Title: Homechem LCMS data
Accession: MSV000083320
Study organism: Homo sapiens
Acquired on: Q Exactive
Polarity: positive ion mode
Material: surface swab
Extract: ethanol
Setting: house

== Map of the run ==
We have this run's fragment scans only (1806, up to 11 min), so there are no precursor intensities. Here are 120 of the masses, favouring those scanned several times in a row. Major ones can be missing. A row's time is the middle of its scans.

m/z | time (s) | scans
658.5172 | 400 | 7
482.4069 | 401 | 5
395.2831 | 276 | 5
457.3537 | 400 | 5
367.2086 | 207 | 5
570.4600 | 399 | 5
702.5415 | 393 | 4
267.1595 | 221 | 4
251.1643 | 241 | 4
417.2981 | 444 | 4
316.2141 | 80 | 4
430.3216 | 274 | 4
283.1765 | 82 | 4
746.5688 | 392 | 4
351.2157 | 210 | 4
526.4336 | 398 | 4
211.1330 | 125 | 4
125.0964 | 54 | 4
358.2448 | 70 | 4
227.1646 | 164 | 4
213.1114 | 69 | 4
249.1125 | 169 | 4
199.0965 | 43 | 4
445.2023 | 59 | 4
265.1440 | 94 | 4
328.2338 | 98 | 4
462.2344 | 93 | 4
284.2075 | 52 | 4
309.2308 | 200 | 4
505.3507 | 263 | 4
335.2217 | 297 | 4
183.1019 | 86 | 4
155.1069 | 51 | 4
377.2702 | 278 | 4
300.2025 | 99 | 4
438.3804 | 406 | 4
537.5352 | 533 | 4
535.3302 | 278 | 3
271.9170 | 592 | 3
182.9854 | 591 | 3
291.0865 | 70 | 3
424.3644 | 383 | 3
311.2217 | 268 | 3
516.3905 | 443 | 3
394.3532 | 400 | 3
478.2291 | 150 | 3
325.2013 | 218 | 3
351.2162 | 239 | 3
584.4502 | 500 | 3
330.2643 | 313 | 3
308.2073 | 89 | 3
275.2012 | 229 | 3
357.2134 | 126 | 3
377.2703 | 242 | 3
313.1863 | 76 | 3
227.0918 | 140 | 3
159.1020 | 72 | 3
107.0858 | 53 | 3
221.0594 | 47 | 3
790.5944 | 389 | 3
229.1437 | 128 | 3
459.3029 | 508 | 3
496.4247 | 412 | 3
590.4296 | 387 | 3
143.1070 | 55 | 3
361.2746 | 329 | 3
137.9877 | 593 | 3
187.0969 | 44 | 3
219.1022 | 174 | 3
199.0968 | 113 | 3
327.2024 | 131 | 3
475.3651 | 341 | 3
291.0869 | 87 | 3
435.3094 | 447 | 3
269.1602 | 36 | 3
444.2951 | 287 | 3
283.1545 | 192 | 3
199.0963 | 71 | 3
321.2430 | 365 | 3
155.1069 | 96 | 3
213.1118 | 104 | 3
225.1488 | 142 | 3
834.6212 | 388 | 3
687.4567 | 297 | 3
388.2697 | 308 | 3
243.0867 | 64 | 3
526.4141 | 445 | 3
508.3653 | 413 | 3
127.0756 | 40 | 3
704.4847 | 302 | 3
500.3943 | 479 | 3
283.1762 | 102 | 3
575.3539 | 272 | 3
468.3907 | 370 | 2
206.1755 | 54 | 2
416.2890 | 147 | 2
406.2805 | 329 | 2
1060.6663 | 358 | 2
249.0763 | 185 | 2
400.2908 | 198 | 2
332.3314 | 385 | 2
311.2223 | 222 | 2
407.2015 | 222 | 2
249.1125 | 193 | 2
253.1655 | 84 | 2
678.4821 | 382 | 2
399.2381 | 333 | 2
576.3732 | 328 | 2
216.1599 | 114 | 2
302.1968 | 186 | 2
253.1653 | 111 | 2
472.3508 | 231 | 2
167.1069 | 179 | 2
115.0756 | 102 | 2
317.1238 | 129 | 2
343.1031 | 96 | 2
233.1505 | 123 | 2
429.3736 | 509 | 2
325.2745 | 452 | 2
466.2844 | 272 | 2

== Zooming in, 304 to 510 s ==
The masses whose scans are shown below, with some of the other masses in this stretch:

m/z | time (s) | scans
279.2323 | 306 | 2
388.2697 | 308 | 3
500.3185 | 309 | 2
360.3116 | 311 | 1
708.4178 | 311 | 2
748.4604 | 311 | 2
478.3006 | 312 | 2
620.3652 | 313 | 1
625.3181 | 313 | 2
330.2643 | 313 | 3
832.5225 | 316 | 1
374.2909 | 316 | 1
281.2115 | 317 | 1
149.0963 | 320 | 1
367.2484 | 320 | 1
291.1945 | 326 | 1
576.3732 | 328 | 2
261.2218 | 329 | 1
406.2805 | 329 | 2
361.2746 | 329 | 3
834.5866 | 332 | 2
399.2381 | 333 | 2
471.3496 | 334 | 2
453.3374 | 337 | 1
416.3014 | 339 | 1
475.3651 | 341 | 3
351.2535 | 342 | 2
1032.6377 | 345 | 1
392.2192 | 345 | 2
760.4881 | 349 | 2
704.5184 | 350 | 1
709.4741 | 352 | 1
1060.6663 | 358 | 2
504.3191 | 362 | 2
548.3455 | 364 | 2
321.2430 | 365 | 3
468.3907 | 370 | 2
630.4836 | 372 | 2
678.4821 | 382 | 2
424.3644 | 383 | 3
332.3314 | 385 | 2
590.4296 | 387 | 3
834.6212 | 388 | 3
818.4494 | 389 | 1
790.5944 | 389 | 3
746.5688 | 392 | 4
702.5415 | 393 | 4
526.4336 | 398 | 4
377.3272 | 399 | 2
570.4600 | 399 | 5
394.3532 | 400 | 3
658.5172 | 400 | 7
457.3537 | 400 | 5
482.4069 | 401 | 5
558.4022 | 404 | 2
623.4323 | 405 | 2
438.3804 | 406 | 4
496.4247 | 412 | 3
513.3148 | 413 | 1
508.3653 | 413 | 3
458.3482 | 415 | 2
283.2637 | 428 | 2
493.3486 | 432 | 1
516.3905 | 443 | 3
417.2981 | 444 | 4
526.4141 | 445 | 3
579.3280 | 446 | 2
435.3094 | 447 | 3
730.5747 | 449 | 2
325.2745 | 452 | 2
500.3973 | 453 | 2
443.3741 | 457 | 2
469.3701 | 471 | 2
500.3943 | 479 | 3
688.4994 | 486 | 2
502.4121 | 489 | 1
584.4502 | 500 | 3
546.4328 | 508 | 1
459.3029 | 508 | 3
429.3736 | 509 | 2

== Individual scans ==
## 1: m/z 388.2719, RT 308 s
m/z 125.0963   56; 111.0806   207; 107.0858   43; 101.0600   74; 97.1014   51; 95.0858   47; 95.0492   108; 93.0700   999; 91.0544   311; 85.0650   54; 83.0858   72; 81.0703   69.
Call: Composition C20H38NO6+; not identified further. Estimated probability 0.91.
Peaks:
81.0703: C6H9+
83.0858: C6H11+
85.0650: C5H9O+
91.0544: C7H7+
93.0700: C7H9+
95.0492: C6H7O+
95.0858: C7H11+
97.1014: C7H13+
101.0600: C5H9O2+
107.0858: C8H11+
111.0806: C7H11O+

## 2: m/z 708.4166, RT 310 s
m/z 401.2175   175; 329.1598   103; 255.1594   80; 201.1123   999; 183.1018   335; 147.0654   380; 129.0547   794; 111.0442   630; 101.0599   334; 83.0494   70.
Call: Likely formula C34H58O14 ([M+NH4]+, ion C34H62NO14+). Estimated probability 0.91.
Peaks:
83.0494: C5H7O+
101.0599: C5H9O2+
111.0442: C6H7O2+
129.0547: C6H9O3+
147.0654: C6H11O4+
183.1018: C10H15O3+
201.1123: C10H17O4+
255.1594: C14H23O4+
329.1598: C16H25O7+
401.2175: C20H33O8+
Structure candidates for C34H58O14 [M+NH4]+, most likely first:
14% O=C(CCCCC(=O)OCCCCOC(=O)CCCCC(=O)OCCCCOC(=O)CCCCC(=O)OCCCCO)OCCCCO (in silico)
86% other

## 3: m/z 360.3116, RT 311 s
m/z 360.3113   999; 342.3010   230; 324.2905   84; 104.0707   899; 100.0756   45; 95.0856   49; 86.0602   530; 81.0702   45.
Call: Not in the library, but it fragments like 3-hydroxytetradecanoyl GABA (CCCCCCCCCCCC(O)CC(=O)NCCCC(=O)O) offset by +30.0470 = +C2H6. Ion C20H42NO4+, neutral C20H41NO4. The scaffold is a hypothesis.
Peaks:
81.0702: C6H9+
86.0602: C4H8NO+
95.0856: C7H11+
104.0707: C4H10NO2+
324.2905: C20H38NO2+ loss of 2 H2O
342.3010: C20H40NO3+ loss of H2O
360.3113: C20H42NO4+ (precursor)

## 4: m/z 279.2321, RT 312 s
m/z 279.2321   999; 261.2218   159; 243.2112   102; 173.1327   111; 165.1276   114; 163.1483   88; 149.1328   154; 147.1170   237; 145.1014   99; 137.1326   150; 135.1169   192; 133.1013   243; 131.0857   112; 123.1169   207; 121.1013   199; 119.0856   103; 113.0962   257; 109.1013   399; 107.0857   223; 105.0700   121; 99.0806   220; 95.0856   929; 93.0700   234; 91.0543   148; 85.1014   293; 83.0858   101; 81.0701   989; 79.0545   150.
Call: Composition C18H31O2+; not identified further. Estimated probability 1.00.
Peaks:
79.0545: C6H7+
81.0701: C6H9+
83.0858: C6H11+
85.1014: C6H13+
91.0543: C7H7+
93.0700: C7H9+
95.0856: C7H11+
99.0806: C6H11O+
105.0700: C8H9+
107.0857: C8H11+
109.1013: C8H13+
113.0962: C7H13O+
119.0856: C9H11+
121.1013: C9H13+
123.1169: C9H15+
131.0857: C10H11+
133.1013: C10H13+
135.1169: C10H15+
137.1326: C10H17+
145.1014: C11H13+
147.1170: C11H15+
149.1328: C11H17+
163.1483: C12H19+
165.1276: C11H17O+
243.2112: C18H27+ loss of 2 H2O
261.2218: C18H29O+ loss of H2O
279.2321: C18H31O2+ (precursor)

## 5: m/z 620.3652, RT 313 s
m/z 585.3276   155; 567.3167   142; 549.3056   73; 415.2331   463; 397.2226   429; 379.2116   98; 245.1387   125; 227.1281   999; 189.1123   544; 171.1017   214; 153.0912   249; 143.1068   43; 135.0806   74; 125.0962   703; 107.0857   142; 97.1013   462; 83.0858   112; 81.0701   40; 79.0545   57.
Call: Best ion formula, uncertain: C30H54NO12+.
Peaks:
79.0545: C6H7+
81.0701: C6H9+
83.0858: C6H11+
97.1013: C7H13+
107.0857: C8H11+
135.0806: C9H11O+
143.1068: C8H15O2+
153.0912: C9H13O2+
171.1017: C9H15O3+
189.1123: C9H17O4+
227.1281: C12H19O4+
245.1387: C12H21O5+
397.2226: C21H33O7+
415.2331: C21H35O8+
549.3056: C30H45O9+
567.3167: C30H47O10+ loss of 2 H2O + NH3
585.3276: C30H49O11+ loss of H2O + NH3

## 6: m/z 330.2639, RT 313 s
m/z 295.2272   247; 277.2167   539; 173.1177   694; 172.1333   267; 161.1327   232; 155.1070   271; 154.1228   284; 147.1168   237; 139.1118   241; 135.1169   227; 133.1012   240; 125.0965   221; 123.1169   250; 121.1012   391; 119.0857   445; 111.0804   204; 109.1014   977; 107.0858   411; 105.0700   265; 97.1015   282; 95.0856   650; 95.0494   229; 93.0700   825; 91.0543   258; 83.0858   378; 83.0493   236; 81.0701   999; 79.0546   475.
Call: Composition C18H36NO4+; not identified further. Estimated probability 1.00.
Peaks:
79.0546: C6H7+
81.0701: C6H9+
83.0493: C5H7O+
83.0858: C6H11+
91.0543: C7H7+
93.0700: C7H9+
95.0494: C6H7O+
95.0856: C7H11+
97.1015: C7H13+
105.0700: C8H9+
107.0858: C8H11+
109.1014: C8H13+
111.0804: C7H11O+
119.0857: C9H11+
121.1012: C9H13+
123.1169: C9H15+
133.1012: C10H13+
135.1169: C10H15+
139.1118: C9H15O+
147.1168: C11H15+
154.1228: C9H16NO+
155.1070: C9H15O2+
161.1327: C12H17+
172.1333: C9H18NO2+
173.1177: C9H17O3+
277.2167: C18H29O2+ loss of 2 H2O + NH3
295.2272: C18H31O3+ loss of H2O + NH3

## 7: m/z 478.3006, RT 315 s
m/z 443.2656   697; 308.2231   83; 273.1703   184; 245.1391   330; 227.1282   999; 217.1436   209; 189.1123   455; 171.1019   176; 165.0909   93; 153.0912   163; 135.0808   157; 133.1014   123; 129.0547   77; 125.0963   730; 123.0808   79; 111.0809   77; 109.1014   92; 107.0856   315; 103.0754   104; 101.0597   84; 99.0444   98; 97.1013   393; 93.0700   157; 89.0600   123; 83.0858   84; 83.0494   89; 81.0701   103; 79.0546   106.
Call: Likely formula C23H40O9 ([M+NH4]+, ion C23H44NO9+). Estimated probability 0.96.
Peaks:
79.0546: C6H7+
81.0701: C6H9+
83.0494: C5H7O+
83.0858: C6H11+
89.0600: C4H9O2+
93.0700: C7H9+
97.1013: C7H13+
99.0444: C5H7O2+
101.0597: C5H9O2+
103.0754: C5H11O2+
107.0856: C8H11+
109.1014: C8H13+
111.0809: C7H11O+
123.0808: C8H11O+
129.0547: C6H9O3+
133.1014: C10H13+
135.0808: C9H11O+
153.0912: C9H13O2+
165.0909: C10H13O2+
171.1019: C9H15O3+
189.1123: C9H17O4+
217.1436: C11H21O4+
227.1282: C12H19O4+
245.1391: C12H21O5+
273.1703: C14H25O5+
443.2656: C23H39O8+ loss of H2O + NH3
Structure candidates for C23H40O9 [M+NH4]+, most likely first:
8% CCOC(=O)CCCCCCCC(=O)OCC(O)COC(=O)CCCCCCCC(=O)O (in silico)
6% CCOC(=O)CCCCCCCC(=O)OCC(CO)OC(=O)CCCCCCCC(=O)O (in silico)
3% CCOC(=O)CCCCCCCC(=O)OC(CO)COC(=O)CCCCCCCC(=O)O (in silico)
83% other

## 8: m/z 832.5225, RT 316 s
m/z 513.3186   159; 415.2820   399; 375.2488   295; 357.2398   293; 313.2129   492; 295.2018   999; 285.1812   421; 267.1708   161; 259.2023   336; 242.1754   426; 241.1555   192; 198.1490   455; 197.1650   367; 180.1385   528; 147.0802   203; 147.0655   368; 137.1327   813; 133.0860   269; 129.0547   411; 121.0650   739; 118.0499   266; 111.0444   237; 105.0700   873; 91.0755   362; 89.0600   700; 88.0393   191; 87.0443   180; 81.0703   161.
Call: By mass alone: 147.0655 C6H11O4+, 137.1327 C10H17+, 133.0860 C6H13O3+, 129.0547 C6H9O3+, 121.0650 C8H9O+, 118.0499 C4H8NO3+, 111.0444 C6H7O2+, 105.0700 C8H9+, 91.0755 C4H11O2+, 89.0600 C4H9O2+, 88.0393 C3H6NO2+, 87.0443 C4H7O2+, 81.0703 C6H9+. Commonly read as 133.0860 (polyethylene glycol unit), 89.0600 (polyethylene glycol unit), though other structures fit.

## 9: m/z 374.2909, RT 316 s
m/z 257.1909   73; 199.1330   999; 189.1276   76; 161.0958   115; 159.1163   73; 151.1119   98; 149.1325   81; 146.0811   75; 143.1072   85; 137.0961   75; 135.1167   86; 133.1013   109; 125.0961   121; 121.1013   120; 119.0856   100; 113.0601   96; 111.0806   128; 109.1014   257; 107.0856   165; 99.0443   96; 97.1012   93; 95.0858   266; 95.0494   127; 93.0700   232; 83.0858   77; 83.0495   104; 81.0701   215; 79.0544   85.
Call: Best ion formula, uncertain: C20H40NO5+. Estimated probability 0.81.
Peaks:
79.0544: C6H7+
81.0701: C6H9+
83.0495: C5H7O+
83.0858: C6H11+
93.0700: C7H9+
95.0494: C6H7O+
95.0858: C7H11+
97.1012: C7H13+
99.0443: C5H7O2+
107.0856: C8H11+
109.1014: C8H13+
111.0806: C7H11O+
113.0601: C6H9O2+
119.0856: C9H11+
121.1013: C9H13+
133.1013: C10H13+
135.1167: C10H15+
137.0961: C9H13O+
143.1072: C8H15O2+
149.1325: C11H17+
151.1119: C10H15O+
159.1163: C12H15+
161.0958: C11H13O+
189.1276: C13H17O+
199.1330: C11H19O3+
257.1909: C18H25O+

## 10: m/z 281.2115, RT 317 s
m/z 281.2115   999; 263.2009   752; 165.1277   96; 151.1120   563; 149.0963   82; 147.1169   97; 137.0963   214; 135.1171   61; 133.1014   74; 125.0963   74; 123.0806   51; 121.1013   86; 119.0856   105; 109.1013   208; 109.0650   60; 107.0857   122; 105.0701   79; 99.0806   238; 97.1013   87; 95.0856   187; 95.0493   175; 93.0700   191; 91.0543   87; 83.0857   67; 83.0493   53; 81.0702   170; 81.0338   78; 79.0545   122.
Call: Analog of FA 18:2;O; mass difference -16.0313, -CH4. Formula C17H28O3, [M+H]+. The formula is firmer than the structure.
Peaks:
79.0545: C6H7+
81.0702: C6H9+
83.0493: C5H7O+
83.0857: C6H11+
91.0543: C7H7+
93.0700: C7H9+
95.0493: C6H7O+
95.0856: C7H11+
97.1013: C7H13+
99.0806: C6H11O+
105.0701: C8H9+
107.0857: C8H11+
109.1013: C8H13+
119.0856: C9H11+
121.1013: C9H13+
123.0806: C8H11O+
133.1014: C10H13+
135.1171: C10H15+
137.0963: C9H13O+
147.1169: C11H15+
149.0963: C10H13O+
151.1120: C10H15O+
165.1277: C11H17O+
263.2009: C17H27O2+ loss of H2O
281.2115: C17H29O3+ (precursor)

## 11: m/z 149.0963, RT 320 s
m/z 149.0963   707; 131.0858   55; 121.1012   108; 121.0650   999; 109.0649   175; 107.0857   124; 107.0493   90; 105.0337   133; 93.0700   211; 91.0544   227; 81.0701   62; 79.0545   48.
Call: Composition C10H13O+; not identified further. Estimated probability 1.00.
Peaks:
79.0545: C6H7+ loss of C4H6O
81.0701: C6H9+ loss of C4H4O
91.0544: C7H7+ loss of C3H6O
93.0700: C7H9+ loss of C3H4O
105.0337: C7H5O+ loss of C3H8
107.0493: C7H7O+ loss of C3H6
107.0857: C8H11+ loss of C2H2O
109.0649: C7H9O+ loss of C3H4
121.0650: C8H9O+ loss of C2H4
121.1012: C9H13+ loss of CO
131.0858: C10H11+ loss of H2O
149.0963: C10H13O+ (precursor)

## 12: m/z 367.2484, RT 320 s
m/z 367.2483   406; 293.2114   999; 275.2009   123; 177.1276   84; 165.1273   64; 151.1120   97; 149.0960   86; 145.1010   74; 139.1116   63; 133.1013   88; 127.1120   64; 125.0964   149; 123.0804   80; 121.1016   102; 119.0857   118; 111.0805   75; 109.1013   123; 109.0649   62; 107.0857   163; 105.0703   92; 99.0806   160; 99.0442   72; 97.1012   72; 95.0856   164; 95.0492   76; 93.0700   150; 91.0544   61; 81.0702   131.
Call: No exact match. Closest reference: FA 18:2;O3 ([M+H-H2O]+ 311.2217), shifted by +56.0262 (+C3H4O). That gives C21H35O5+. Treat the relationship as a lead only.
Peaks:
81.0702: C6H9+
91.0544: C7H7+
93.0700: C7H9+
95.0492: C6H7O+
95.0856: C7H11+
97.1012: C7H13+
105.0703: C8H9+
107.0857: C8H11+
109.0649: C7H9O+
109.1013: C8H13+
111.0805: C7H11O+
119.0857: C9H11+
121.1016: C9H13+
123.0804: C8H11O+
133.1013: C10H13+
139.1116: C9H15O+
145.1010: C11H13+
149.0960: C10H13O+
151.1120: C10H15O+
165.1273: C11H17O+
177.1276: C12H17O+
275.2009: C18H27O2+ loss of C3H8O3
293.2114: C18H29O3+ loss of C3H6O2
367.2483: C21H35O5+ (precursor)

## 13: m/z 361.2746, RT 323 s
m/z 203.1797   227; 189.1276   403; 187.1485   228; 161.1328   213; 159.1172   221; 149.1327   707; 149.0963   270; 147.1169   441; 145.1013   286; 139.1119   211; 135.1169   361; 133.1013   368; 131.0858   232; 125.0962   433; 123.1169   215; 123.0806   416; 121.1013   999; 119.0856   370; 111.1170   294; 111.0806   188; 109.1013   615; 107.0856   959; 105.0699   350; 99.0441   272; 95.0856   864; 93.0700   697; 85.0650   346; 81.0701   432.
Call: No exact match. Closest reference: FA 18:4 ethyl ester ([M+H]+ 305.2475), shifted by +56.0262 (+C3H4O). Formula C23H36O3, [M+H]+. The scaffold is a hypothesis.
Peaks:
81.0701: C6H9+
85.0650: C5H9O+
93.0700: C7H9+
95.0856: C7H11+
105.0699: C8H9+
107.0856: C8H11+
109.1013: C8H13+
111.0806: C7H11O+
119.0856: C9H11+
121.1013: C9H13+
123.0806: C8H11O+
123.1169: C9H15+
131.0858: C10H11+
133.1013: C10H13+
135.1169: C10H15+
139.1119: C9H15O+
145.1013: C11H13+
147.1169: C11H15+
149.0963: C10H13O+
149.1327: C11H17+
159.1172: C12H15+
161.1328: C12H17+
189.1276: C13H17O+

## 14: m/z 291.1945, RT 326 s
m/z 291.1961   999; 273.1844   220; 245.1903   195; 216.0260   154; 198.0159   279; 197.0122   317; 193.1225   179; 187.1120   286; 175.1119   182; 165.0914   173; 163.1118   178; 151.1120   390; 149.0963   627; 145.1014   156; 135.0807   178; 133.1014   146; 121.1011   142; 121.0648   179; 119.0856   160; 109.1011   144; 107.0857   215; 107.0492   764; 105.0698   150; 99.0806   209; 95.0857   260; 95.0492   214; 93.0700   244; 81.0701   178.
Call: Composition C18H27O3+; not identified further. Estimated probability 1.00.
Peaks:
81.0701: C6H9+
93.0700: C7H9+
95.0492: C6H7O+
95.0857: C7H11+
99.0806: C6H11O+
105.0698: C8H9+
107.0492: C7H7O+
107.0857: C8H11+
109.1011: C8H13+
119.0856: C9H11+
121.0648: C8H9O+
121.1011: C9H13+
133.1014: C10H13+
135.0807: C9H11O+
145.1014: C11H13+
149.0963: C10H13O+
151.1120: C10H15O+
163.1118: C11H15O+
165.0914: C10H13O2+
175.1119: C12H15O+
187.1120: C13H15O+
193.1225: C12H17O2+ loss of C6H10O
245.1903: C17H25O+ loss of CH2O2
273.1844: C18H25O2+ loss of H2O
291.1961: C18H27O3+ (precursor)

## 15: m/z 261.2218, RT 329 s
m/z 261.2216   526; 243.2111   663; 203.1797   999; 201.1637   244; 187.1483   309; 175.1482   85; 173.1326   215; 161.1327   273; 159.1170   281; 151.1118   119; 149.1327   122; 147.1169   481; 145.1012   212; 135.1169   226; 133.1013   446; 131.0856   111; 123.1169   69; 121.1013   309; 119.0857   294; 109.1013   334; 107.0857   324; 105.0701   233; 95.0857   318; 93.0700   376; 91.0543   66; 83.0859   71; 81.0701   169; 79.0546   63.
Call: Composition C18H29O+; not identified further. Estimated probability 1.00.
Peaks:
79.0546: C6H7+
81.0701: C6H9+
83.0859: C6H11+
91.0543: C7H7+
93.0700: C7H9+
95.0857: C7H11+
105.0701: C8H9+
107.0857: C8H11+
109.1013: C8H13+
119.0857: C9H11+
121.1013: C9H13+
123.1169: C9H15+
131.0856: C10H11+
133.1013: C10H13+
135.1169: C10H15+
145.1012: C11H13+
147.1169: C11H15+
149.1327: C11H17+
151.1118: C10H15O+
159.1170: C12H15+
161.1327: C12H17+
173.1326: C13H17+ loss of C5H12O
175.1482: C13H19+ loss of C5H10O
187.1483: C14H19+ loss of C4H10O
201.1637: C15H21+ loss of C3H8O
203.1797: C15H23+ loss of C3H6O
243.2111: C18H27+ loss of H2O
261.2216: C18H29O+ (precursor)

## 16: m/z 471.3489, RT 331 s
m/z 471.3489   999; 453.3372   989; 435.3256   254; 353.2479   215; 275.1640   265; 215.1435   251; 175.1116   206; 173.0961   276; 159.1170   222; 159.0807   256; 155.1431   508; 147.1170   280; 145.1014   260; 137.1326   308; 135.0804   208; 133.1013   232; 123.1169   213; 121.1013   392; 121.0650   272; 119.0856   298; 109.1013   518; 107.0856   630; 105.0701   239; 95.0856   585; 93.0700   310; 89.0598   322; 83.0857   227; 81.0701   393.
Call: Composition C30H47O4+; not identified further. Estimated probability 1.00.
Peaks:
81.0701: C6H9+
83.0857: C6H11+
93.0700: C7H9+
95.0856: C7H11+
105.0701: C8H9+
107.0856: C8H11+
109.1013: C8H13+
119.0856: C9H11+
121.0650: C8H9O+
121.1013: C9H13+
123.1169: C9H15+
133.1013: C10H13+
135.0804: C9H11O+
137.1326: C10H17+
145.1014: C11H13+
147.1170: C11H15+
155.1431: C10H19O+
159.0807: C11H11O+
159.1170: C12H15+
173.0961: C12H13O+
175.1116: C12H15O+
215.1435: C15H19O+
275.1640: C17H23O3+
353.2479: C24H33O2+
435.3256: C30H43O2+ loss of 2 H2O
453.3372: C30H45O3+ loss of H2O
471.3489: C30H47O4+ (precursor)

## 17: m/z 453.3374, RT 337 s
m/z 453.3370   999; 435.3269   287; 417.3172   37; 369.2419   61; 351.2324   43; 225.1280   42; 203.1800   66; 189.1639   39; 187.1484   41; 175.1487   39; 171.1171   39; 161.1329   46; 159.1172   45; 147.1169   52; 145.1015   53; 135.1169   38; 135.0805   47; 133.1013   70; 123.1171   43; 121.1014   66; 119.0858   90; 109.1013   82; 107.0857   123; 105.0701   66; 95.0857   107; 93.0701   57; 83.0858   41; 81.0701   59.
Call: Composition C30H45O3+; not identified further. Estimated probability 1.00.
Peaks:
81.0701: C6H9+
83.0858: C6H11+
93.0701: C7H9+
95.0857: C7H11+
105.0701: C8H9+
107.0857: C8H11+
109.1013: C8H13+
119.0858: C9H11+
121.1014: C9H13+
123.1171: C9H15+
133.1013: C10H13+
135.0805: C9H11O+
135.1169: C10H15+
145.1015: C11H13+
147.1169: C11H15+
159.1172: C12H15+
161.1329: C12H17+
171.1171: C13H15+
175.1487: C13H19+
187.1484: C14H19+
189.1639: C14H21+
203.1800: C15H23+
225.1280: C16H17O+
351.2324: C24H31O2+
369.2419: C24H33O3+ loss of C6H12
417.3172: C30H41O+ loss of 2 H2O
435.3269: C30H43O2+ loss of H2O
453.3370: C30H45O3+ (precursor)

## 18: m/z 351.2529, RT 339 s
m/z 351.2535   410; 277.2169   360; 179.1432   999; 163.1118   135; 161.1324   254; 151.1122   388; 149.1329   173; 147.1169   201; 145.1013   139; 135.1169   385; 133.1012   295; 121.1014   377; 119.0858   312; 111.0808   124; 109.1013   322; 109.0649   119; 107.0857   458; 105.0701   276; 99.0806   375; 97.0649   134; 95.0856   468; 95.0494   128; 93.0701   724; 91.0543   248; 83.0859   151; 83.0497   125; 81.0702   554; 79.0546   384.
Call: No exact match. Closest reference: FA 18:3;O ([M+H]+ 295.2268), shifted by +56.0262 (+C3H4O). So [M+H]+ of C21H34O4. Treat the relationship as a lead only.
Peaks:
79.0546: C6H7+
81.0702: C6H9+
83.0497: C5H7O+
83.0859: C6H11+
91.0543: C7H7+
93.0701: C7H9+
95.0494: C6H7O+
95.0856: C7H11+
97.0649: C6H9O+
99.0806: C6H11O+
105.0701: C8H9+
107.0857: C8H11+
109.0649: C7H9O+
109.1013: C8H13+
111.0808: C7H11O+
119.0858: C9H11+
121.1014: C9H13+
133.1012: C10H13+
135.1169: C10H15+
145.1013: C11H13+
147.1169: C11H15+
149.1329: C11H17+
151.1122: C10H15O+
161.1324: C12H17+
163.1118: C11H15O+
179.1432: C12H19O+
277.2169: C18H29O2+ loss of C3H6O2
351.2535: C21H35O4+ (precursor)

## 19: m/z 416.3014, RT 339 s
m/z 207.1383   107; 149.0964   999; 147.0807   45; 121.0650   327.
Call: Best ion formula, uncertain: C22H42NO6+. Estimated probability 0.67.
Peaks:
121.0650: C8H9O+
147.0807: C10H11O+
149.0964: C10H13O+
207.1383: C13H19O2+

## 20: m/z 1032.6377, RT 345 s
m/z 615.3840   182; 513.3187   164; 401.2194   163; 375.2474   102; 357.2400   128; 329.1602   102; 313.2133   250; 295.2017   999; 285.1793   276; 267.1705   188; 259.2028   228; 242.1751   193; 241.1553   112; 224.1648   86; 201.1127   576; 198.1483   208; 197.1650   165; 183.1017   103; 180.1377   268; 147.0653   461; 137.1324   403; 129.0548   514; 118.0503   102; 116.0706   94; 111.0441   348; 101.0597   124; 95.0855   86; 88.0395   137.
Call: By mass alone: 137.1324 C10H17+, 129.0548 C6H9O3+, 118.0503 C4H8NO3+, 116.0706 C5H10NO2+, 111.0441 C6H7O2+, 101.0597 C5H9O2+, 95.0855 C7H11+, 88.0395 C3H6NO2+.

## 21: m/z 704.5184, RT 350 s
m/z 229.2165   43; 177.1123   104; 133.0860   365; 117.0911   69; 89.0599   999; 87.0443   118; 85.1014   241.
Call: [M+NH4]+ of C34H70O13; a weak lead is CCCCCCCCCCOCCOCCOCCOCCOCCOCCOCCOCCOCCOCCOCCOCCO or something close to it. Estimated probability 0.54.
Peaks:
85.1014: C6H13+
87.0443: C4H7O2+
89.0599: C4H9O2+
117.0911: C6H13O2+
133.0860: C6H13O3+
177.1123: C8H17O4+
229.2165: C14H29O2+

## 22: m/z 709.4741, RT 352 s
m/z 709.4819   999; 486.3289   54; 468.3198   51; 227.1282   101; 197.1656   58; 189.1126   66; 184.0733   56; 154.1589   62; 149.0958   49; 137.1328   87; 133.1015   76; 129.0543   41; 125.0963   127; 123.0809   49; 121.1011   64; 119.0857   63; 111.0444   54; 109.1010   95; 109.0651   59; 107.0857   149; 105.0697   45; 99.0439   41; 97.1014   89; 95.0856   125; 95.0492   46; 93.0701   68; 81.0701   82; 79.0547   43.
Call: Elutes with scan 21, and together they fit one molecule, C34H70O13, as [M+NH4]+ there and [M+Na]+ here. Without that clue: By mass alone: 154.1589 C10H20N+, 137.1328 C10H17+, 133.1015 C10H13+, 123.0809 C8H11O+, 121.1011 C9H13+, 119.0857 C9H11+, 111.0444 C6H7O2+, 109.1010 C8H13+, 109.0651 C7H9O+, 107.0857 C8H11+, 105.0697 C8H9+, 99.0439 C5H7O2+, 97.1014 C7H13+, 95.0856 C7H11+, 95.0492 C6H7O+, 93.0701 C7H9+, 81.0701 C6H9+, 79.0547 C6H7+.

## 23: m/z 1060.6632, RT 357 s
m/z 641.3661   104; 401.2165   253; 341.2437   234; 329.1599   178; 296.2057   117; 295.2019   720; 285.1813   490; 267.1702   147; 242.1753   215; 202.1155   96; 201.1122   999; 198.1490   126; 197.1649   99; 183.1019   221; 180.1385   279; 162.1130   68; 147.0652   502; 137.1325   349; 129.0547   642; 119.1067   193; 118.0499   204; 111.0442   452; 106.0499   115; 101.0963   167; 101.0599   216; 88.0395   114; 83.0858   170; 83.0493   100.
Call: By mass alone: 162.1130 C7H16NO3+, 137.1325 C10H17+, 129.0547 C6H9O3+, 119.1067 C6H15O2+, 118.0499 C4H8NO3+, 111.0442 C6H7O2+, 106.0499 C3H8NO3+, 101.0963 C6H13O+, 101.0599 C5H9O2+, 88.0395 C3H6NO2+, 83.0858 C6H11+, 83.0493 C5H7O+.

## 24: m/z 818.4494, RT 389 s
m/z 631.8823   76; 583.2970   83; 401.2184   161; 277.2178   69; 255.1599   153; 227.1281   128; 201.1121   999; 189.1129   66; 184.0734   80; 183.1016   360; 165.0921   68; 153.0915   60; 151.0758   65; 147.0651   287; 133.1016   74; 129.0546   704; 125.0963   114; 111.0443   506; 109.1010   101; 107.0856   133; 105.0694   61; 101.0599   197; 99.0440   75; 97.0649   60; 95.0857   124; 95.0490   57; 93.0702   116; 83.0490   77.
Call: [M+NH4]+ of C40H64O16; best candidate, uncertain: O=C1CCCCC(=O)OCCCCOC(=O)CCCCC(=O)OCCCCOC(=O)CCCCC(=O)OCCCCOC(=O)CCCCC(=O)OCCCCO1. Estimated probability 0.54.
Peaks:
83.0490: C5H7O+
93.0702: C7H9+
95.0490: C6H7O+
95.0857: C7H11+
97.0649: C6H9O+
99.0440: C5H7O2+
101.0599: C5H9O2+
105.0694: C8H9+
107.0856: C8H11+
109.1010: C8H13+
111.0443: C6H7O2+
129.0546: C6H9O3+
133.1016: C10H13+
147.0651: C6H11O4+
151.0758: C9H11O2+
153.0915: C9H13O2+
165.0921: C10H13O2+
183.1016: C10H15O3+
189.1129: C9H17O4+
201.1121: C10H17O4+
227.1281: C12H19O4+
255.1599: C14H23O4+
401.2184: C20H33O8+
583.2970: C26H47O14+
Structure candidates for C40H64O16 [M+NH4]+, most likely first:
54% O=C1CCCCC(=O)OCCCCOC(=O)CCCCC(=O)OCCCCOC(=O)CCCCC(=O)OCCCCOC(=O)CCCCC(=O)OCCCCO1
46% other

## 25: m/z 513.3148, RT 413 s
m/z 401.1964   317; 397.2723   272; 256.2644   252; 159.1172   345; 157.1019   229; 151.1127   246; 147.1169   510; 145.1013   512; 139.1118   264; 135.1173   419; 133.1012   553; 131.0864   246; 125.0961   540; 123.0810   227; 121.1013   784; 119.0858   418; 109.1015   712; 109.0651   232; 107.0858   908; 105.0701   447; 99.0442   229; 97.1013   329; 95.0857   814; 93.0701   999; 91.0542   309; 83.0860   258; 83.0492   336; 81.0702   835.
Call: By mass alone: 159.1172 C12H15+, 157.1019 C12H13+, 147.1169 C11H15+, 145.1013 C11H13+, 139.1118 C9H15O+, 135.1173 C10H15+, 133.1012 C10H13+, 123.0810 C8H11O+, 121.1013 C9H13+, 119.0858 C9H11+, 109.1015 C8H13+, 109.0651 C7H9O+, 107.0858 C8H11+, 105.0701 C8H9+, 99.0442 C5H7O2+, 97.1013 C7H13+, 95.0857 C7H11+, 93.0701 C7H9+, 91.0542 C7H7+, 83.0860 C6H11+, 83.0492 C5H7O+, 81.0702 C6H9+. Commonly read as 91.0542 (benzyl or tropylium), though other structures fit. Tentative formulas, best first: C38H41O+ 0.31; C30H45N2O3S+ 0.10.

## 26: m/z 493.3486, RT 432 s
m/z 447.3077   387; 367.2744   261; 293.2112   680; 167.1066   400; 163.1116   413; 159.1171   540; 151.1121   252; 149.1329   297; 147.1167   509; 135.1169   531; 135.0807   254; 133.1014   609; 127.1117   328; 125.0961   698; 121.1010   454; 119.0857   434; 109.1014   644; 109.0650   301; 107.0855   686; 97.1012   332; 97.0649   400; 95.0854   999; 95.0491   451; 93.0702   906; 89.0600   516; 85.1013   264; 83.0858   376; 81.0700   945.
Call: Mass differences fit C2H6O to 447.3077. By mass alone: 159.1171 C12H15+, 151.1121 C10H15O+, 149.1329 C11H17+, 147.1167 C11H15+, 135.1169 C10H15+, 135.0807 C9H11O+, 133.1014 C10H13+, 127.1117 C8H15O+, 121.1010 C9H13+, 119.0857 C9H11+, 109.1014 C8H13+, 109.0650 C7H9O+, 107.0855 C8H11+, 97.1012 C7H13+, 97.0649 C6H9O+, 95.0854 C7H11+, 95.0491 C6H7O+, 93.0702 C7H9+, 89.0600 C4H9O2+, 85.1013 C6H13+, 83.0858 C6H11+, 81.0700 C6H9+. Commonly read as 89.0600 (polyethylene glycol unit), though other structures fit. Tentative formulas, best first: C24H49N2O8+ 0.39.

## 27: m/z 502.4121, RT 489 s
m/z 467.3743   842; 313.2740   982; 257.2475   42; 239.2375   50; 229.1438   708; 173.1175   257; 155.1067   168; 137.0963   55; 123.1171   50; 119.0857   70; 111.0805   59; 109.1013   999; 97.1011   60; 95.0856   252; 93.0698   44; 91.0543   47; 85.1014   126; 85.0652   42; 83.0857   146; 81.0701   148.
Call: Best ion formula, uncertain: C28H56NO6+.
Peaks:
81.0701: C6H9+
83.0857: C6H11+
85.0652: C5H9O+
85.1014: C6H13+
91.0543: C7H7+
93.0698: C7H9+
95.0856: C7H11+
97.1011: C7H13+
109.1013: C8H13+
111.0805: C7H11O+
119.0857: C9H11+
123.1171: C9H15+
137.0963: C9H13O+
155.1067: C9H15O2+
173.1175: C9H17O3+
229.1438: C12H21O4+
239.2375: C16H31O+
257.2475: C16H33O2+
313.2740: C19H37O3+
467.3743: C28H51O5+ loss of H2O + NH3

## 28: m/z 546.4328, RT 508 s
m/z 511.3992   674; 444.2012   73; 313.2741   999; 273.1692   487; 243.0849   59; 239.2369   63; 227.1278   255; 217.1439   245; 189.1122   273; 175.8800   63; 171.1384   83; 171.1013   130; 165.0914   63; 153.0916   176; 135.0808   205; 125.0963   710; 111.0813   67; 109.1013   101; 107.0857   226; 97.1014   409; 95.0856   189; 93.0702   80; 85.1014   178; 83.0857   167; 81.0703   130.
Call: By mass alone: 171.1384 C10H19O2+, 153.0916 C9H13O2+, 135.0808 C9H11O+, 109.1013 C8H13+, 107.0857 C8H11+, 97.1014 C7H13+, 95.0856 C7H11+, 93.0702 C7H9+, 85.1014 C6H13+, 83.0857 C6H11+, 81.0703 C6H9+.

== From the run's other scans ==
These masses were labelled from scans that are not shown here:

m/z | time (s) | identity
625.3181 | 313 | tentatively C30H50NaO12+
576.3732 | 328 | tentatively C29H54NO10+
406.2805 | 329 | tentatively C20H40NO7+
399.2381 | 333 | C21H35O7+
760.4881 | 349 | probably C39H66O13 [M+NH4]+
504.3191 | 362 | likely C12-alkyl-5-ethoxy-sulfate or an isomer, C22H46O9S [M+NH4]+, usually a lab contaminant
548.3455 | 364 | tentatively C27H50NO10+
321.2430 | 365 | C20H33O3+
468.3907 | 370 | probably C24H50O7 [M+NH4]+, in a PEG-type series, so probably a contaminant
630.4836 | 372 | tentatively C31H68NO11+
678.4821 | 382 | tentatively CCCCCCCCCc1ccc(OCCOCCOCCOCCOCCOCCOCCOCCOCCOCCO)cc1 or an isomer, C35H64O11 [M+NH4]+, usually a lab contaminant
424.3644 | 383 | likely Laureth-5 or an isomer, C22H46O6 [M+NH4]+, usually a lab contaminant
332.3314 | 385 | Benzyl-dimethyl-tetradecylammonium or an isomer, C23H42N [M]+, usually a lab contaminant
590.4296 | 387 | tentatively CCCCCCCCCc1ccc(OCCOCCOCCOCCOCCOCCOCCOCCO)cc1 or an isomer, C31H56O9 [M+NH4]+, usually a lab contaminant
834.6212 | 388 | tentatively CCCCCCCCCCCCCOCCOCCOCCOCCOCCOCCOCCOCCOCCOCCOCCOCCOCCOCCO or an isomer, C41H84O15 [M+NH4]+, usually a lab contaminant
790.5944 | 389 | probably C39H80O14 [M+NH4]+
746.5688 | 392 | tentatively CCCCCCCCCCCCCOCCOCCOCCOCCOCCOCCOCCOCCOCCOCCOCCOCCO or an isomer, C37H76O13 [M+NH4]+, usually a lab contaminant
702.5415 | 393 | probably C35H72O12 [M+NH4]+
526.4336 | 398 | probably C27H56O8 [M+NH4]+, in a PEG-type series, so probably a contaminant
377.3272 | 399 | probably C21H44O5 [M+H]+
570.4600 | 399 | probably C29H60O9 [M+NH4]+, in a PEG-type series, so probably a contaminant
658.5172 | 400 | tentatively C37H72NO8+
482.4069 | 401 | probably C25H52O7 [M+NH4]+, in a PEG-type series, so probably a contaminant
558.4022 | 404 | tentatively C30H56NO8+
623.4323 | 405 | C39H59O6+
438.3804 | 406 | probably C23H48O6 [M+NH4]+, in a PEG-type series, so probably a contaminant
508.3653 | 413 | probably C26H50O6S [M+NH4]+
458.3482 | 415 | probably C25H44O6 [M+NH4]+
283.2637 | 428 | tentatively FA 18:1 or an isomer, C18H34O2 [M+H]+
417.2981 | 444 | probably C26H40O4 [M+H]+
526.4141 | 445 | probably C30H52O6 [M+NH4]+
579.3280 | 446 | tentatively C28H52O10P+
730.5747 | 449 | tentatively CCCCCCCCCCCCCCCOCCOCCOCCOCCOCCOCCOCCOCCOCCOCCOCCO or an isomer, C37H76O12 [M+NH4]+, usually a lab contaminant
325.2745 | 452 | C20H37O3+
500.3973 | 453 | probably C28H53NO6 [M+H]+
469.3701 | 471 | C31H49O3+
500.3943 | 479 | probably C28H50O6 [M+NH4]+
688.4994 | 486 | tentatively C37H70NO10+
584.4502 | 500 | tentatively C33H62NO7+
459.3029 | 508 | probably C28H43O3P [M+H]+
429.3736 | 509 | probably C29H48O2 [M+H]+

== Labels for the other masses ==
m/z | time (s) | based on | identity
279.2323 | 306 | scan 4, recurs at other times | C18H31O2+ (perhaps background, or a peak's tail)
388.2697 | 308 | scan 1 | C20H38NO6+
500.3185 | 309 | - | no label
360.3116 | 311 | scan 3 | C20H42NO4+
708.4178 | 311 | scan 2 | probably C34H58O14 [M+NH4]+
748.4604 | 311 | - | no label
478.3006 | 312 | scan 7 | probably C23H40O9 [M+NH4]+
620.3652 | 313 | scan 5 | tentatively C30H54NO12+
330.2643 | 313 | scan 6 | C18H36NO4+
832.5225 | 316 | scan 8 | no label
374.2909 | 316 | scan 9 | tentatively C20H40NO5+
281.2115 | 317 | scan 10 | probably C17H28O3 [M+H]+
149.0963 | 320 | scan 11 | C10H13O+
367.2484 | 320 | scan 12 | C21H35O5+
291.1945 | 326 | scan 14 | C18H27O3+
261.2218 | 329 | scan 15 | C18H29O+
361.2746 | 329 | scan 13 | probably C23H36O3 [M+H]+
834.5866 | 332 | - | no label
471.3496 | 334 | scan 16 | C30H47O4+
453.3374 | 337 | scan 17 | C30H45O3+
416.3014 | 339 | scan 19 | tentatively C22H42NO6+
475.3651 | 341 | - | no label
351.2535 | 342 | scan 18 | probably C21H34O4 [M+H]+
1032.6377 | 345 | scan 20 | no label
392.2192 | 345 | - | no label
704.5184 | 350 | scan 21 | tentatively CCCCCCCCCCOCCOCCOCCOCCOCCOCCOCCOCCOCCOCCOCCOCCO or an isomer, C34H70O13 [M+NH4]+, usually a lab contaminant
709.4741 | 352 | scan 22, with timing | probably [M+Na]+ of the molecule that gives 704.5184 (C34H70O13), usually a lab contaminant
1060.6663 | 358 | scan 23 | no label
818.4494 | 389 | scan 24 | tentatively O=C1CCCCC(=O)OCCCCOC(=O)CCCCC(=O)OCCCCOC(=O)CCCCC(=O)OCCCCOC(=O)CCCCC(=O)OCCCCO1, C40H64O16 [M+NH4]+, usually a lab contaminant
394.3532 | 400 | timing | probably [M+NH4]+ of the molecule that gives 377.3272 (C21H44O5)
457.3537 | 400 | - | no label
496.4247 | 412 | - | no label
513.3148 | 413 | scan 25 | no label
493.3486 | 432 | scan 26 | no label
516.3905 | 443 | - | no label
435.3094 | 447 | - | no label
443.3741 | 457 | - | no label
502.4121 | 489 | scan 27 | tentatively C28H56NO6+
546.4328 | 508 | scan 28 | no label

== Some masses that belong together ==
- At 350 s, 2 masses probably come from one molecule, tentatively CCCCCCCCCCOCCOCCOCCOCCOCCOCCOCCOCCOCCOCCOCCOCCO or an isomer (C34H70O13), usually a lab contaminant: 704.5184 [M+NH4]+ and 709.4741 [M+Na]+.
- At 399 s, 2 masses probably come from one molecule, C21H44O5: 377.3272 [M+H]+ and 394.3532 [M+NH4]+.